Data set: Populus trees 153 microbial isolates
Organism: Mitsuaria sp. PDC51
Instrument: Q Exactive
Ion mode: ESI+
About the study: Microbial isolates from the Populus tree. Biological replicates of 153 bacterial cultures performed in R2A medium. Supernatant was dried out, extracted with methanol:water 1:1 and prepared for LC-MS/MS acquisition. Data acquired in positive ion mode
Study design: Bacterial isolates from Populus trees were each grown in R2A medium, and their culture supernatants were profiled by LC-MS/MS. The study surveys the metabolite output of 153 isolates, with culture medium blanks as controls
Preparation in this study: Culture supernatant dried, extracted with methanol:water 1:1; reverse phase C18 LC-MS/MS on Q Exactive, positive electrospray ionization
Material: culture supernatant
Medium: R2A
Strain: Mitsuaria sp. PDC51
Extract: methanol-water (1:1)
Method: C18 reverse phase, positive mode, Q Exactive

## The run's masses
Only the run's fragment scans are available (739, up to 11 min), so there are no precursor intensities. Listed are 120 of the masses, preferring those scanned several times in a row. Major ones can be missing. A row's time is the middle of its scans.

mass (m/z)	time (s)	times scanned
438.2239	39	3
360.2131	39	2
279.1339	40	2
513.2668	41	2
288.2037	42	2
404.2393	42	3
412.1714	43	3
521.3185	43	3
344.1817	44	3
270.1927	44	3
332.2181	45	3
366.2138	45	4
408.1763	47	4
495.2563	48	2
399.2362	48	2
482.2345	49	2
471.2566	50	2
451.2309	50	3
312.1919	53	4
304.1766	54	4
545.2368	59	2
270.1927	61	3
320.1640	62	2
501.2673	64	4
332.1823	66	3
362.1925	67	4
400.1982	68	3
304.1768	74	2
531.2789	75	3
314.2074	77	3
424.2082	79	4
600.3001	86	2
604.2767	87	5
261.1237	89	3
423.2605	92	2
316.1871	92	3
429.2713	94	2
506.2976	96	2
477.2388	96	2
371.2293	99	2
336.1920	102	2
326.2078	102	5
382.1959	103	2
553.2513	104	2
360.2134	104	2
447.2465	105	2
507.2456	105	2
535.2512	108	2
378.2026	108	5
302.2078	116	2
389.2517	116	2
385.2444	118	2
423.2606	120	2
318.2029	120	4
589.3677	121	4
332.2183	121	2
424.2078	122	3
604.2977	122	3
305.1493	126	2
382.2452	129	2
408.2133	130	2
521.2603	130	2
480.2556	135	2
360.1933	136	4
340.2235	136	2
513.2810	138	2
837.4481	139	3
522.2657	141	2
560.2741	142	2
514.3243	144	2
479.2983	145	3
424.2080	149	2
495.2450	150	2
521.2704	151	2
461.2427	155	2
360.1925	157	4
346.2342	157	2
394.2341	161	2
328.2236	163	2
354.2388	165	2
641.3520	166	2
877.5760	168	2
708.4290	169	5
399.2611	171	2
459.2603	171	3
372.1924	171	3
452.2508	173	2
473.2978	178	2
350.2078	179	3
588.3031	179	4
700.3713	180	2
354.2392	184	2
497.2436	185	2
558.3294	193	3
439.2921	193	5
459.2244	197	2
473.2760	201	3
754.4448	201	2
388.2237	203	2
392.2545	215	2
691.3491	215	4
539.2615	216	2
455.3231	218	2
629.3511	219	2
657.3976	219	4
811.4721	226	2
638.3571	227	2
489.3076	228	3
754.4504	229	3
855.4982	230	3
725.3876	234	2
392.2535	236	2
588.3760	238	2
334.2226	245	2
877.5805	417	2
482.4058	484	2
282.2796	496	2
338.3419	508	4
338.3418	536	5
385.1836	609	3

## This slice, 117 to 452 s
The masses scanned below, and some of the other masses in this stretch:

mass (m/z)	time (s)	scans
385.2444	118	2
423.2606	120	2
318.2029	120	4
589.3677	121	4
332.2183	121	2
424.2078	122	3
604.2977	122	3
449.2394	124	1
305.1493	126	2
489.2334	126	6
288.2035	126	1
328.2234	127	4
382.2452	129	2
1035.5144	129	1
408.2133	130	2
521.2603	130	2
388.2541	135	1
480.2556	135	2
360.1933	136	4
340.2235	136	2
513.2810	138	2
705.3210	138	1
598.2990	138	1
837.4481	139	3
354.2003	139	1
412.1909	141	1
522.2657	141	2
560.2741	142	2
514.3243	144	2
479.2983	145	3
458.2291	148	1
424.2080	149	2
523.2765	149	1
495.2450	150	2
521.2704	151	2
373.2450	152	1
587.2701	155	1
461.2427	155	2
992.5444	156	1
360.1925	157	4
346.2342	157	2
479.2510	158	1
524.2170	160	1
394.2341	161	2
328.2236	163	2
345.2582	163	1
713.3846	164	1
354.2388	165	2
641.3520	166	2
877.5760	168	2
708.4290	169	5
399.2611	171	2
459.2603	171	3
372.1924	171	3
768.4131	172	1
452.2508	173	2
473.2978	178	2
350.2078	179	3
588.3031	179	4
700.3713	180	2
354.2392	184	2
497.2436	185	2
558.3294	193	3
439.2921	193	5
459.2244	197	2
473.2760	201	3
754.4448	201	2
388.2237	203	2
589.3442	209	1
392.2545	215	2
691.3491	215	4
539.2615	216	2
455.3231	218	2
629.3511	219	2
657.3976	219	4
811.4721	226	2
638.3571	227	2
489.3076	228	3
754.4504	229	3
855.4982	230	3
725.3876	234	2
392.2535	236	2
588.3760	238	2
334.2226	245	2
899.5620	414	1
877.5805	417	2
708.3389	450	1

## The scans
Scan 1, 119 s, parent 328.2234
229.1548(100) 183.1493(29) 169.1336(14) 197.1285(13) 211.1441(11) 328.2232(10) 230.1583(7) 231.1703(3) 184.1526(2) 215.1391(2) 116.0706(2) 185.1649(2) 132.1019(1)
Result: C16H30N3O4+; most likely C16H29N3O4 as [M+H]+. No structure assigned.
Fragment ions:
- 328.2232 C16H30N3O4+ (precursor)
- 229.1548 C11H21N2O3+
- 211.1441 C11H19N2O2+
- 197.1285 C10H17N2O2+
- 183.1493 C10H19N2O+
- 169.1336 C9H17N2O+
Ranked candidates for C16H29N3O4 [M+H]+:
- Diprotin B, CC(C)CC(NC(=O)C1CCCN1C(=O)C(N)C(C)C)C(=O)O: 0.19
- CCC(C)C(NC(=O)C1CCCN1C(=O)C(N)C(C)C)C(=O)O: 0.09
- other: 0.72

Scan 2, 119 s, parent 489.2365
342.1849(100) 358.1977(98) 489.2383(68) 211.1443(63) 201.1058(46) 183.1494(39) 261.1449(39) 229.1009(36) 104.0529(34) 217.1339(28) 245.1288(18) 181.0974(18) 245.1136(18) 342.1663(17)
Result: Tentative composition C21H37N4O7S+.
Fragment ions:
- 489.2383 C21H37N4O7S+ (precursor)
- 358.1977 C16H28N3O6+
- 342.1849 C16H28N3O3S+
- 342.1663 C15H24N3O6+
- 261.1449 C11H21N2O5+
- 245.1288 C14H17N2O2+
- 245.1136 C10H17N2O5+
- 217.1339 C13H17N2O+
- 211.1443 C11H19N2O2+
- 201.1058 C9H17N2OS+
- 183.1494 C10H19N2O+
- 181.0974 C9H13N2O2+
- 104.0529 C4H10NS+

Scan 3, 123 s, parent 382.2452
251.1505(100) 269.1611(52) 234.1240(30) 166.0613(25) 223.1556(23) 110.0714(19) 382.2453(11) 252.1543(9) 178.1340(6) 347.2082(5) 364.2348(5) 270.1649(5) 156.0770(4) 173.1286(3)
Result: Tentatively CCC(C)C(N)C(=O)NC(Cc1cnc[nH]1)C(=O)NC(CC(C)C)C(=O)O or a related isomer (C18H31N5O4, [M+H]+).
Fragment ions:
- 382.2453 C18H32N5O4+ (precursor)
- 364.2348 C18H30N5O3+
- 347.2082 C18H27N4O3+
- 269.1611 C12H21N4O3+
- 251.1505 C12H19N4O2+
- 234.1240 C12H16N3O2+
- 223.1556 C11H19N4O+
- 178.1340 C10H16N3+
- 166.0613 C7H8N3O2+
- 110.0714 C5H8N3+

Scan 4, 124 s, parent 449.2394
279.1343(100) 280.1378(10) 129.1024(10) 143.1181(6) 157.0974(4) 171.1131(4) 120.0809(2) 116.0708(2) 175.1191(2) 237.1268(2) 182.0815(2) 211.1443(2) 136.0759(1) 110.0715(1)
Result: C22H33N4O6+; most likely C22H32N4O6 as [M+H]+. No structure assigned. Likely class: Polypeptides.
Fragment ions:
- 279.1343 C14H19N2O4+
- 143.1181 C7H15N2O+
Ranked candidates for C22H32N4O6 [M+H]+:
- CCC(C)C(NC(=O)CN)C(=O)N1CCCC1C(=O)NC(Cc1ccc(O)cc1)C(=O)O (in silico): 0.17
- CC(N)C(=O)NC(C(=O)N1CCCC1C(=O)NC(Cc1ccc(O)cc1)C(=O)O)C(C)C (in silico): 0.03
- CC(C)CC(NC(=O)CN)C(=O)N1CCCC1C(=O)NC(Cc1ccc(O)cc1)C(=O)O (in silico): 0.03
- other: 0.77

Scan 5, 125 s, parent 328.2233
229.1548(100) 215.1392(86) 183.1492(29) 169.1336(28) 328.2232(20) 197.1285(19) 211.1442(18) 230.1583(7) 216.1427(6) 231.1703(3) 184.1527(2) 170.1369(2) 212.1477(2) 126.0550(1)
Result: C16H30N3O4+; most likely C16H29N3O4 as [M+H]+. No structure assigned.
Fragment ions:
- 328.2232 C16H30N3O4+ (precursor)
- 229.1548 C11H21N2O3+
- 215.1392 C10H19N2O3+
- 211.1442 C11H19N2O2+
- 197.1285 C10H17N2O2+
- 183.1492 C10H19N2O+
- 169.1336 C9H17N2O+
Ranked candidates for C16H29N3O4 [M+H]+:
- Ile-Pro-Val, CCC(C)C(N)C(=O)N1CCCC1C(=O)NC(C(=O)O)C(C)C: 0.28
- Leu-Pro-Val, CC(C)CC(N)C(=O)N1CCCC1C(=O)NC(C(=O)O)C(C)C: 0.14
- Diprotin B, CC(C)CC(NC(=O)C1CCCN1C(=O)C(N)C(C)C)C(=O)O: 0.08
- CCC(C)C(NC(=O)C1CCCN1C(=O)C(N)C(C)C)C(=O)O: 0.06
- other: 0.44

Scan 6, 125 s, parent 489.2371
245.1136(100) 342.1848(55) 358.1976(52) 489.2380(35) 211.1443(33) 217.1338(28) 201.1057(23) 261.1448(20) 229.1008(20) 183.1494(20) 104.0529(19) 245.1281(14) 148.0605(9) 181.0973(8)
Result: Tentative composition C21H37N4O7S+.
Fragment ions:
- 489.2380 C21H37N4O7S+ (precursor)
- 358.1976 C16H28N3O6+
- 342.1848 C16H28N3O3S+
- 261.1448 C11H21N2O5+
- 245.1281 C14H17N2O2+
- 245.1136 C10H17N2O5+
- 217.1338 C13H17N2O+
- 211.1443 C11H19N2O2+
- 201.1057 C9H17N2OS+
- 183.1494 C10H19N2O+
- 181.0973 C9H13N2O2+
- 148.0605 C5H10NO4+
- 104.0529 C4H10NS+

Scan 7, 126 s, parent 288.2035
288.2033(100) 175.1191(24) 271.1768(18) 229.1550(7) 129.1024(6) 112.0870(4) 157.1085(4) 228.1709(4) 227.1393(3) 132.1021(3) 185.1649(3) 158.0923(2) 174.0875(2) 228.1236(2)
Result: The ion is C12H26N5O3+.
Fragment ions:
- 288.2033 C12H26N5O3+ (precursor)
- 271.1768 C12H23N4O3+
- 229.1550 C11H21N2O3+
- 228.1709 C11H22N3O2+
- 227.1393 C11H19N2O3+
- 185.1649 C10H21N2O+
- 175.1191 C6H15N4O2+
- 174.0875 C6H12N3O3+
- 158.0923 C6H12N3O2+
- 157.1085 C6H13N4O+
- 132.1021 C6H14NO2+
- 112.0870 C5H10N3+

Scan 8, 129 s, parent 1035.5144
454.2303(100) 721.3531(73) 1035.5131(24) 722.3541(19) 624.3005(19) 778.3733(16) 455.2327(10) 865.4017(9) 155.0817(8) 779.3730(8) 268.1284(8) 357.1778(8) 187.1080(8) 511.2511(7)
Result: Fragments with one fitting formula: 155.0817 C7H11N2O2+. Formula: undetermined. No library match.

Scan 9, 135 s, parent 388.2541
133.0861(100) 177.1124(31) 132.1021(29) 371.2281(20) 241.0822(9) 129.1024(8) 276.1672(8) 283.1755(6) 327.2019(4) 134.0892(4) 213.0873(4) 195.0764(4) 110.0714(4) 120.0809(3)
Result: The ion is C16H38NO9+. Likely class: Organooxygen compounds.
Fragment ions:
- 371.2281 C16H35O9+
- 327.2019 C14H31O8+
- 283.1755 C12H27O7+
- 177.1124 C8H17O4+
- 133.0861 C6H13O3+

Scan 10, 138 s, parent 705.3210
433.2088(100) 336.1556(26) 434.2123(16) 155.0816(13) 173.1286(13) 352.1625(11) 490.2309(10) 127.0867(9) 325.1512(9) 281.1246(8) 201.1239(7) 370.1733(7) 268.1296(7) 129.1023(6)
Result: Fragments with one fitting formula: 173.1286 C8H17N2O2+, 155.0816 C7H11N2O2+, 127.0867 C6H11N2O+. Formula: undetermined. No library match.

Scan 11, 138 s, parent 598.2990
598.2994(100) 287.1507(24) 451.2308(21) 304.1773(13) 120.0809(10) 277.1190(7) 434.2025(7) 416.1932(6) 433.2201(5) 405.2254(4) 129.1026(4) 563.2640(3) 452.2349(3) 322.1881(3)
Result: C29H40N7O7+; most likely C29H39N7O7 as [M+H]+. No structure assigned.
Fragment ions:
- 598.2994 C29H40N7O7+ (precursor)
- 563.2640 C29H35N6O6+
- 451.2308 C20H31N6O6+
- 434.2025 C20H28N5O6+
- 433.2201 C20H29N6O5+
- 416.1932 C20H26N5O5+
- 405.2254 C19H29N6O4+
- 322.1881 C15H24N5O3+
- 304.1773 C15H22N5O2+
- 287.1507 C15H19N4O2+
Ranked candidates for C29H39N7O7 [M+H]+:
- N=C(N)NCCCC(NC(=O)C(N)Cc1ccccc1)C(=O)NC(CCC(=O)O)C(=O)NC(Cc1ccccc1)C(=O)O (in silico): 0.17
- other: 0.83

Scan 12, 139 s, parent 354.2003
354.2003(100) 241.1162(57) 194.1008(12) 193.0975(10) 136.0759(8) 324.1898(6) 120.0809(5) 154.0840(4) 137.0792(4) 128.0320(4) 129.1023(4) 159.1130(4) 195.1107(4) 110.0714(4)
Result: C15H29N3NaO5+; most likely C15H29N3O5 as [M+Na]+. No structure assigned.
Fragment ions:
- 354.2003 C15H29N3NaO5+ (precursor)
- 324.1898 C14H27N3NaO4+
- 241.1162 C9H18N2NaO4+
- 195.1107 C8H16N2NaO2+
- 193.0975 C10H13N2O2+
- 159.1130 C7H15N2O2+
- 154.0840 C6H13NNaO2+
- 136.0759 C8H10NO+
- 128.0320 C3H7NNaO3+
- 110.0714 C5H8N3+

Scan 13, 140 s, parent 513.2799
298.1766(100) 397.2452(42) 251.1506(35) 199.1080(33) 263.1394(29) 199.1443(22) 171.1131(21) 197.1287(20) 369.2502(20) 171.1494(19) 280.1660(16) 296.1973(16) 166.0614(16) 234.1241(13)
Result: Tentative composition C26H37N6O5+. A better scan would help confirm this.
Fragment ions:
- 397.2452 C19H33N4O5+
- 369.2502 C18H33N4O4+
- 298.1766 C14H24N3O4+
- 296.1973 C15H26N3O3+
- 280.1660 C14H22N3O3+
- 263.1394 C14H19N2O3+
- 251.1506 C12H19N4O2+
- 234.1241 C12H16N3O2+
- 199.1443 C10H19N2O2+
- 199.1080 C9H15N2O3+
- 197.1287 C10H17N2O2+
- 171.1494 C9H19N2O+
- 171.1131 C8H15N2O2+
- 166.0614 C7H8N3O2+

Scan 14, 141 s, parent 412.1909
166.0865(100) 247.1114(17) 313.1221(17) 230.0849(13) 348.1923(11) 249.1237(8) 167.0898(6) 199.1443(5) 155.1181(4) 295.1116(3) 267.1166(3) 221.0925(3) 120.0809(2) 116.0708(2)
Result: C19H30N3O5S+; most likely C19H29N3O5S as [M+H]+. No structure assigned.
Fragment ions:
- 348.1923 C18H26N3O4+
- 313.1221 C14H21N2O4S+
- 249.1237 C13H17N2O3+
- 230.0849 C10H16NO3S+
- 199.1443 C10H19N2O2+
- 166.0865 C9H12NO2+
- 155.1181 C8H15N2O+
Ranked candidates for C19H29N3O5S [M+H]+:
- CC(C)C(N)C(=O)NC(CCS(C)=O)C(=O)NC(Cc1ccccc1)C(=O)O (in silico): 0.10
- other: 0.90

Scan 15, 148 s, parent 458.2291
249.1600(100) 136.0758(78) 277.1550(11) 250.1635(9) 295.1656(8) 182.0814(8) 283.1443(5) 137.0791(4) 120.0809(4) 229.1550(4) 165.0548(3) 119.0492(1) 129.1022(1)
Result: C24H32N3O6+; most likely C24H31N3O6 as [M+H]+. No structure assigned.
Fragment ions:
- 295.1656 C15H23N2O4+
- 283.1443 C17H19N2O2+
- 277.1550 C15H21N2O3+
- 249.1600 C14H21N2O2+
- 182.0814 C9H12NO3+
- 136.0758 C8H10NO+

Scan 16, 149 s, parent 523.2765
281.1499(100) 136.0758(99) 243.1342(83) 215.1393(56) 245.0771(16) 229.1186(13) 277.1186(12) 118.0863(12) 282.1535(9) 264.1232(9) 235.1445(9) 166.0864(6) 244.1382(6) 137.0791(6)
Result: C25H39N4O8+; most likely C25H38N4O8 as [M+H]+. No structure assigned.
Fragment ions:
- 281.1499 C14H21N2O4+
- 277.1186 C14H17N2O4+
- 264.1232 C14H18NO4+
- 245.0771 C9H13N2O6+
- 243.1342 C11H19N2O4+
- 235.1445 C13H19N2O2+
- 229.1186 C10H17N2O4+
- 215.1393 C10H19N2O3+
- 166.0864 C9H12NO2+
- 136.0758 C8H10NO+
- 118.0863 C5H12NO2+

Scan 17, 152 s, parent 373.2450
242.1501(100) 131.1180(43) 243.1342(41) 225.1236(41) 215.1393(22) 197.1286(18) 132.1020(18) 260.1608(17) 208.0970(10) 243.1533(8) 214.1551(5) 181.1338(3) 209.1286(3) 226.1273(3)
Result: C17H33N4O5+; most likely C17H32N4O5 as [M+H]+. No structure assigned.
Fragment ions:
- 260.1608 C11H22N3O4+
- 243.1342 C11H19N2O4+
- 242.1501 C11H20N3O3+
- 225.1236 C11H17N2O3+
- 215.1393 C10H19N2O3+
- 214.1551 C10H20N3O2+
- 197.1286 C10H17N2O2+
- 132.1020 C6H14NO2+
- 131.1180 C6H15N2O+

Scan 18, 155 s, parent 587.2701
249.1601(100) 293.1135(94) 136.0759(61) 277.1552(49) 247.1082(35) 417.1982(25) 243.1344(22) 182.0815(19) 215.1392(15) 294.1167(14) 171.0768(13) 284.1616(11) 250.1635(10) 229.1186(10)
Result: C29H39N4O9+; most likely C29H38N4O9 as [M+H]+. No structure assigned.
Fragment ions:
- 417.1982 C17H29N4O8+
- 293.1135 C14H17N2O5+
- 284.1616 C13H22N3O4+
- 277.1552 C15H21N2O3+
- 249.1601 C14H21N2O2+
- 247.1082 C13H15N2O3+
- 243.1344 C11H19N2O4+
- 229.1186 C10H17N2O4+
- 215.1392 C10H19N2O3+
- 182.0815 C9H12NO3+
- 171.0768 C7H11N2O3+
- 136.0759 C8H10NO+

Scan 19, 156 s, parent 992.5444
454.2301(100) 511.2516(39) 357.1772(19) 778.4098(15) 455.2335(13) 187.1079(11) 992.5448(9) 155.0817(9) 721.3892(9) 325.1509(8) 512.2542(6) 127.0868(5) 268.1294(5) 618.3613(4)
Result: Fragments with one fitting formula: 155.0817 C7H11N2O2+, 127.0868 C6H11N2O+. Formula: undetermined. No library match.

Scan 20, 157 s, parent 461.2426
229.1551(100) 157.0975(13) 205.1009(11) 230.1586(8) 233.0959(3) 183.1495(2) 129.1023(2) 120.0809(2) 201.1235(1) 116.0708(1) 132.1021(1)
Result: The ion is C20H37N4O6S+.
Fragment ions:
- 229.1551 C11H21N2O3+
- 157.0975 C7H13N2O2+

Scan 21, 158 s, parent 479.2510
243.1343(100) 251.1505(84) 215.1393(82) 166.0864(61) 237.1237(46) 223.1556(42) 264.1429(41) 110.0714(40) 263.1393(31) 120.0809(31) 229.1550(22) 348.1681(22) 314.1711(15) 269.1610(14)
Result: C23H35N4O7+; most likely C23H34N4O7 as [M+H]+. No structure assigned.
Fragment ions:
- 348.1681 C18H24N2O5+•
- 314.1711 C14H24N3O5+
- 269.1610 C12H21N4O3+
- 263.1393 C14H19N2O3+
- 251.1505 C12H19N4O2+
- 243.1343 C11H19N2O4+
- 237.1237 C12H17N2O3+
- 229.1550 C11H21N2O3+
- 223.1556 C11H19N4O+
- 215.1393 C10H19N2O3+
- 166.0864 C9H12NO2+
- 110.0714 C5H8N3+

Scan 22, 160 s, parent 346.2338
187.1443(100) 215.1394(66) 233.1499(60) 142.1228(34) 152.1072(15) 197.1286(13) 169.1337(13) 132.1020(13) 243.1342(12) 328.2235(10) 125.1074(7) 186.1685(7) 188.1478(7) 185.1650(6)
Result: C16H32N3O5+; most likely C16H31N3O5 as [M+H]+. No structure assigned.
Fragment ions:
- 328.2235 C16H30N3O4+
- 243.1342 C11H19N2O4+
- 233.1499 C10H21N2O4+
- 215.1394 C10H19N2O3+
- 197.1286 C10H17N2O2+
- 187.1443 C9H19N2O2+
- 185.1650 C10H21N2O+
- 169.1337 C9H17N2O+
- 152.1072 C9H14NO+
- 142.1228 C8H16NO+
- 132.1020 C6H14NO2+
- 125.1074 C7H13N2+

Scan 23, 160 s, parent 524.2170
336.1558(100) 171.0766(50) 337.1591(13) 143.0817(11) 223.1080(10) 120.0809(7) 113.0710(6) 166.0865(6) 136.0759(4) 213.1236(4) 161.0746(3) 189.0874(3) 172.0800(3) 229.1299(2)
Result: C23H34N5O7S+; most likely C23H33N5O7S as [M+H]+. No structure assigned. Likely class: Carboxylic acids and derivatives.
Fragment ions:
- 336.1558 C16H22N3O5+
- 223.1080 C11H15N2O3+
- 171.0766 C7H11N2O3+
- 166.0865 C9H12NO2+
- 143.0817 C6H11N2O2+
- 113.0710 C5H9N2O+
Ranked candidates for C23H33N5O7S [M+H]+:
- CSCCC(NC(=O)CN)C(=O)N1CC(O)CC1C(=O)NCC(=O)NC(Cc1ccccc1)C(=O)O (in silico): 0.17
- other: 0.83

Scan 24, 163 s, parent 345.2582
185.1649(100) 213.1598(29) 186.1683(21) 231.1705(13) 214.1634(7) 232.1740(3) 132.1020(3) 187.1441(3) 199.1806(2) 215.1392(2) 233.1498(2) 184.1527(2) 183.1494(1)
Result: Tentative composition C17H34N3O4+. The selected precursor is its M+1 isotope peak.

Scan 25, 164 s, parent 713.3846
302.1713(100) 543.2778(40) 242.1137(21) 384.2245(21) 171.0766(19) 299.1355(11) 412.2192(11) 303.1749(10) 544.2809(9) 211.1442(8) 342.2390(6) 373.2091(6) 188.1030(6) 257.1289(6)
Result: The ion is C34H54N6NaO9+. This ion alone may not settle the call.
Fragment ions:
- 412.2192 C18H30N5O6+
- 342.2390 C17H32N3O4+
- 302.1713 C13H24N3O5+
- 299.1355 C12H19N4O5+
- 257.1289 C15H17N2O2+
- 242.1137 C10H16N3O4+
- 211.1442 C11H19N2O2+
- 188.1030 C7H14N3O3+
- 171.0766 C7H11N2O3+

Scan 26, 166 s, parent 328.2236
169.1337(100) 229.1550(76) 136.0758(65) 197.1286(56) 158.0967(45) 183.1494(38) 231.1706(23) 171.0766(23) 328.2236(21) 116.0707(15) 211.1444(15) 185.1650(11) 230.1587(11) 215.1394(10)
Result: C16H30N3O4+; most likely C16H29N3O4 as [M+H]+. No structure assigned.
Fragment ions:
- 328.2236 C16H30N3O4+ (precursor)
- 231.1706 C11H23N2O3+
- 229.1550 C11H21N2O3+
- 215.1394 C10H19N2O3+
- 211.1444 C11H19N2O2+
- 197.1286 C10H17N2O2+
- 185.1650 C10H21N2O+
- 183.1494 C10H19N2O+
- 171.0766 C7H11N2O3+
- 169.1337 C9H17N2O+
- 158.0967 C11H12N+
- 136.0758 C8H10NO+
- 116.0707 C5H10NO2+

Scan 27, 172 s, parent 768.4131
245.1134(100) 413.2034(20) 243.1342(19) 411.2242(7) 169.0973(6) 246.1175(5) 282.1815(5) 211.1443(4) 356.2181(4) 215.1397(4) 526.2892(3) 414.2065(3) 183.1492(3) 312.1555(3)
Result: Tentative composition C35H58N7O12+.
Fragment ions:
- 356.2181 C17H30N3O5+
- 282.1815 C14H24N3O3+
- 245.1134 C10H17N2O5+
- 243.1342 C11H19N2O4+
- 211.1443 C11H19N2O2+
- 169.0973 C8H13N2O2+

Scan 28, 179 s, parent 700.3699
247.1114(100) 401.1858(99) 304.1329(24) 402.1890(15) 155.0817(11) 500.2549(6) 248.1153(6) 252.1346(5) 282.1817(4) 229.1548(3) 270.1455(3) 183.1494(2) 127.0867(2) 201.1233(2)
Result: C31H54N7O9S+; most likely C31H53N7O9S as [M+H]+. No structure assigned.
Fragment ions:
- 500.2549 C22H38N5O6S+
- 252.1346 C12H18N3O3+
- 155.0817 C7H11N2O2+
Ranked candidates for C31H53N7O9S [M+H]+:
- CSCCC(NC(=O)C1CCCN1C(=O)CNC(=O)C1CCCN1C(=O)C(NC(=O)C(NC(=O)C(N)C(C)C)C(C)O)C(C)C)C(=O)O (in silico): 0.16
- other: 0.84

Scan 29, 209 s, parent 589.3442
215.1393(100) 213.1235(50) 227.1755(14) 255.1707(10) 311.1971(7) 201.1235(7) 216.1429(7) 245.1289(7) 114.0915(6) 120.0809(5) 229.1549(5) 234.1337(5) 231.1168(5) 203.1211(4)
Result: Fragments with one fitting formula: 114.0915 C6H12NO+. Formula: undetermined. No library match.

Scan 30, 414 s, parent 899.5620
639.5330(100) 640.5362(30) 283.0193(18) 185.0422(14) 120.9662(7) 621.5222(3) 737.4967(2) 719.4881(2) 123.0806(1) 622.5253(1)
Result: A weak lead: PI 37:2, C46H85O13P, [M+Na]+.
Fragment ions:
- 283.0193 C6H13NaO9P+
- 185.0422 C6H10NaO5+

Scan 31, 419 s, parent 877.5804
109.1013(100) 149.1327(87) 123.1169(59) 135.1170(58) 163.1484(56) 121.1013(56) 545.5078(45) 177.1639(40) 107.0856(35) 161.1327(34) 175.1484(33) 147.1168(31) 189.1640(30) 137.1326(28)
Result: Comes out with scan 30, and the two masses fit one molecule, C46H85O13P, as [M+Na]+ there and [M+H]+ here. From this scan alone: Fragments with one fitting formula: 163.1484 C12H19+, 161.1327 C12H17+, 149.1327 C11H17+, 147.1168 C11H15+, 137.1326 C10H17+, 135.1170 C10H15+, 123.1169 C9H15+, 121.1013 C9H13+, 109.1013 C8H13+, 107.0856 C8H11+. Formula: undetermined. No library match.

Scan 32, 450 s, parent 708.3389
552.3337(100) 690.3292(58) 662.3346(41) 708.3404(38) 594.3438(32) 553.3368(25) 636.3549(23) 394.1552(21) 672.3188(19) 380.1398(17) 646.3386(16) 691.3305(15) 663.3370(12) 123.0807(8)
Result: Losses from the precursor: H2O to 690.3292, 2 H2O to 672.3188, CH2O2 to 662.3346. Fragments with one fitting formula: 123.0807 C8H11O+. Formula: undetermined. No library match.

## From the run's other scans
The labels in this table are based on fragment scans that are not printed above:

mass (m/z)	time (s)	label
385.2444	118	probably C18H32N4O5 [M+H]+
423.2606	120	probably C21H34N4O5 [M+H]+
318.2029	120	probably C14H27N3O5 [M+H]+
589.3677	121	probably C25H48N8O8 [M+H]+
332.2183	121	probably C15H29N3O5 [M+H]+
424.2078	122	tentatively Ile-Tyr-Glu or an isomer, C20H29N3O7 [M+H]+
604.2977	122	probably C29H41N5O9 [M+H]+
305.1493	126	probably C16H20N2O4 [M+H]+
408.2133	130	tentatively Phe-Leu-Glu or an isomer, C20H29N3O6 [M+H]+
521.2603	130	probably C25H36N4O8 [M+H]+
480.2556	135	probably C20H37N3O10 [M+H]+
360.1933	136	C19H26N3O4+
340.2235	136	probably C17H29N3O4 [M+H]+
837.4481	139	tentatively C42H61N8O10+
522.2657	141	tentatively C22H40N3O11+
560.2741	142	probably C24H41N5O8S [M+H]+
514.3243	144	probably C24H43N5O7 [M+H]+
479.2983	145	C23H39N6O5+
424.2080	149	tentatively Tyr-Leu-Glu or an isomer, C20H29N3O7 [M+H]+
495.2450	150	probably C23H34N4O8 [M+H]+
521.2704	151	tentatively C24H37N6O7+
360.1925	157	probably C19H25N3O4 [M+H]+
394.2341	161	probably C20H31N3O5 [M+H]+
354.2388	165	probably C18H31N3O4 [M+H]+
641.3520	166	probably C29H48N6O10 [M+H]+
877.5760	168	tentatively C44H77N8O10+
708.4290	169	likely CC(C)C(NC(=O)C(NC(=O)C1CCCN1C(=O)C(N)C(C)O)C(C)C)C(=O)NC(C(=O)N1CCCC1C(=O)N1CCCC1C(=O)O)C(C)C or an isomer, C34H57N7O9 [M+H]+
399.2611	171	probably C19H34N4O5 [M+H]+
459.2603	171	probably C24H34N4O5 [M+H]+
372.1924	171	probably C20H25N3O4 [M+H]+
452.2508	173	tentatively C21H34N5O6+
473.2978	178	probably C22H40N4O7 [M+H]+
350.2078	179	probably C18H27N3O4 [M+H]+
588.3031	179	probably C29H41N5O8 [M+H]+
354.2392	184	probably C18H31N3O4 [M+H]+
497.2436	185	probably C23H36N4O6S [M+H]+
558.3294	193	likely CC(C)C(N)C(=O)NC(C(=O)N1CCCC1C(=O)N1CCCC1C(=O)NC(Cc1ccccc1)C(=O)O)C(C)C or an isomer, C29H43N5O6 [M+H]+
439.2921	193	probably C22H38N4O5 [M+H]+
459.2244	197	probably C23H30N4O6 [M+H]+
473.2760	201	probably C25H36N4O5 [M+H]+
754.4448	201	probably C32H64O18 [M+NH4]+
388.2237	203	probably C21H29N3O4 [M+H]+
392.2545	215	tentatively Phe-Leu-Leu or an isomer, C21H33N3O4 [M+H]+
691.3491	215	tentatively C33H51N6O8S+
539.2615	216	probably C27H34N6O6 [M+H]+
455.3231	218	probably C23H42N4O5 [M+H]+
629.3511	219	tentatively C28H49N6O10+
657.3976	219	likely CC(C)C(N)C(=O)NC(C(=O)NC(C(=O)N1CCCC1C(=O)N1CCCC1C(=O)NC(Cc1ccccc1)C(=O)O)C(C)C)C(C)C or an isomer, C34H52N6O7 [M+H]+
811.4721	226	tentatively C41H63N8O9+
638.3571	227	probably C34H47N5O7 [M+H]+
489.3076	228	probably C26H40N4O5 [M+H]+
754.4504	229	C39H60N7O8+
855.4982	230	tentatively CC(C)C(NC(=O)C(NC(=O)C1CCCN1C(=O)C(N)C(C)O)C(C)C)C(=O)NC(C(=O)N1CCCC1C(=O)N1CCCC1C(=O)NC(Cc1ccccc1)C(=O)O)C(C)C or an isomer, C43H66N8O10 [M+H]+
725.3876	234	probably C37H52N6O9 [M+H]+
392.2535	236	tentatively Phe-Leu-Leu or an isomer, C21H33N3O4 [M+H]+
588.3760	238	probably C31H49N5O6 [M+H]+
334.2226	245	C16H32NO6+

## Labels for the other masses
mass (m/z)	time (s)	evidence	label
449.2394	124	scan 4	probably C22H32N4O6 [M+H]+
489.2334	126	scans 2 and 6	tentatively C21H37N4O7S+
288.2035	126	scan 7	C12H26N5O3+
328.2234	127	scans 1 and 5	probably C16H29N3O4 [M+H]+
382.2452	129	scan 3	tentatively CCC(C)C(N)C(=O)NC(Cc1cnc[nH]1)C(=O)NC(CC(C)C)C(=O)O or an isomer, C18H31N5O4 [M+H]+
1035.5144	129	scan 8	unassigned
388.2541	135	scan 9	C16H38NO9+
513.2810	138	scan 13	tentatively C26H37N6O5+
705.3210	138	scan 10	unassigned
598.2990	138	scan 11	probably C29H39N7O7 [M+H]+
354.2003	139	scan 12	probably C15H29N3O5 [M+Na]+
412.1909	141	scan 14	probably C19H29N3O5S [M+H]+
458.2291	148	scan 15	probably C24H31N3O6 [M+H]+
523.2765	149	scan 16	probably C25H38N4O8 [M+H]+
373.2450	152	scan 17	probably C17H32N4O5 [M+H]+
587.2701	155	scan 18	probably C29H38N4O9 [M+H]+
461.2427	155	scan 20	C20H37N4O6S+
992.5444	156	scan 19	unassigned
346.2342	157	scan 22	probably C16H31N3O5 [M+H]+
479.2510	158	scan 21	probably C23H34N4O7 [M+H]+
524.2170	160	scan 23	probably C23H33N5O7S [M+H]+
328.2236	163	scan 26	probably C16H29N3O4 [M+H]+
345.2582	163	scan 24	perhaps an isotope peak of C17H34N3O4+
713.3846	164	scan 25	probably C34H54N6NaO9+
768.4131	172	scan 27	tentatively C35H58N7O12+
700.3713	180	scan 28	probably C31H53N7O9S [M+H]+
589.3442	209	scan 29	unassigned
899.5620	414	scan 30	tentatively PI 37:2, C46H85O13P [M+Na]+
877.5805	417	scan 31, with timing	probably [M+H]+ of the molecule that gives 899.5620 (tentatively PI 37:2)
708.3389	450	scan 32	unassigned

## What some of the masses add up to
- At 414 s, 2 masses probably come from one molecule, tentatively PI 37:2 (C46H85O13P): 899.5620 [M+Na]+ and 877.5805 [M+H]+.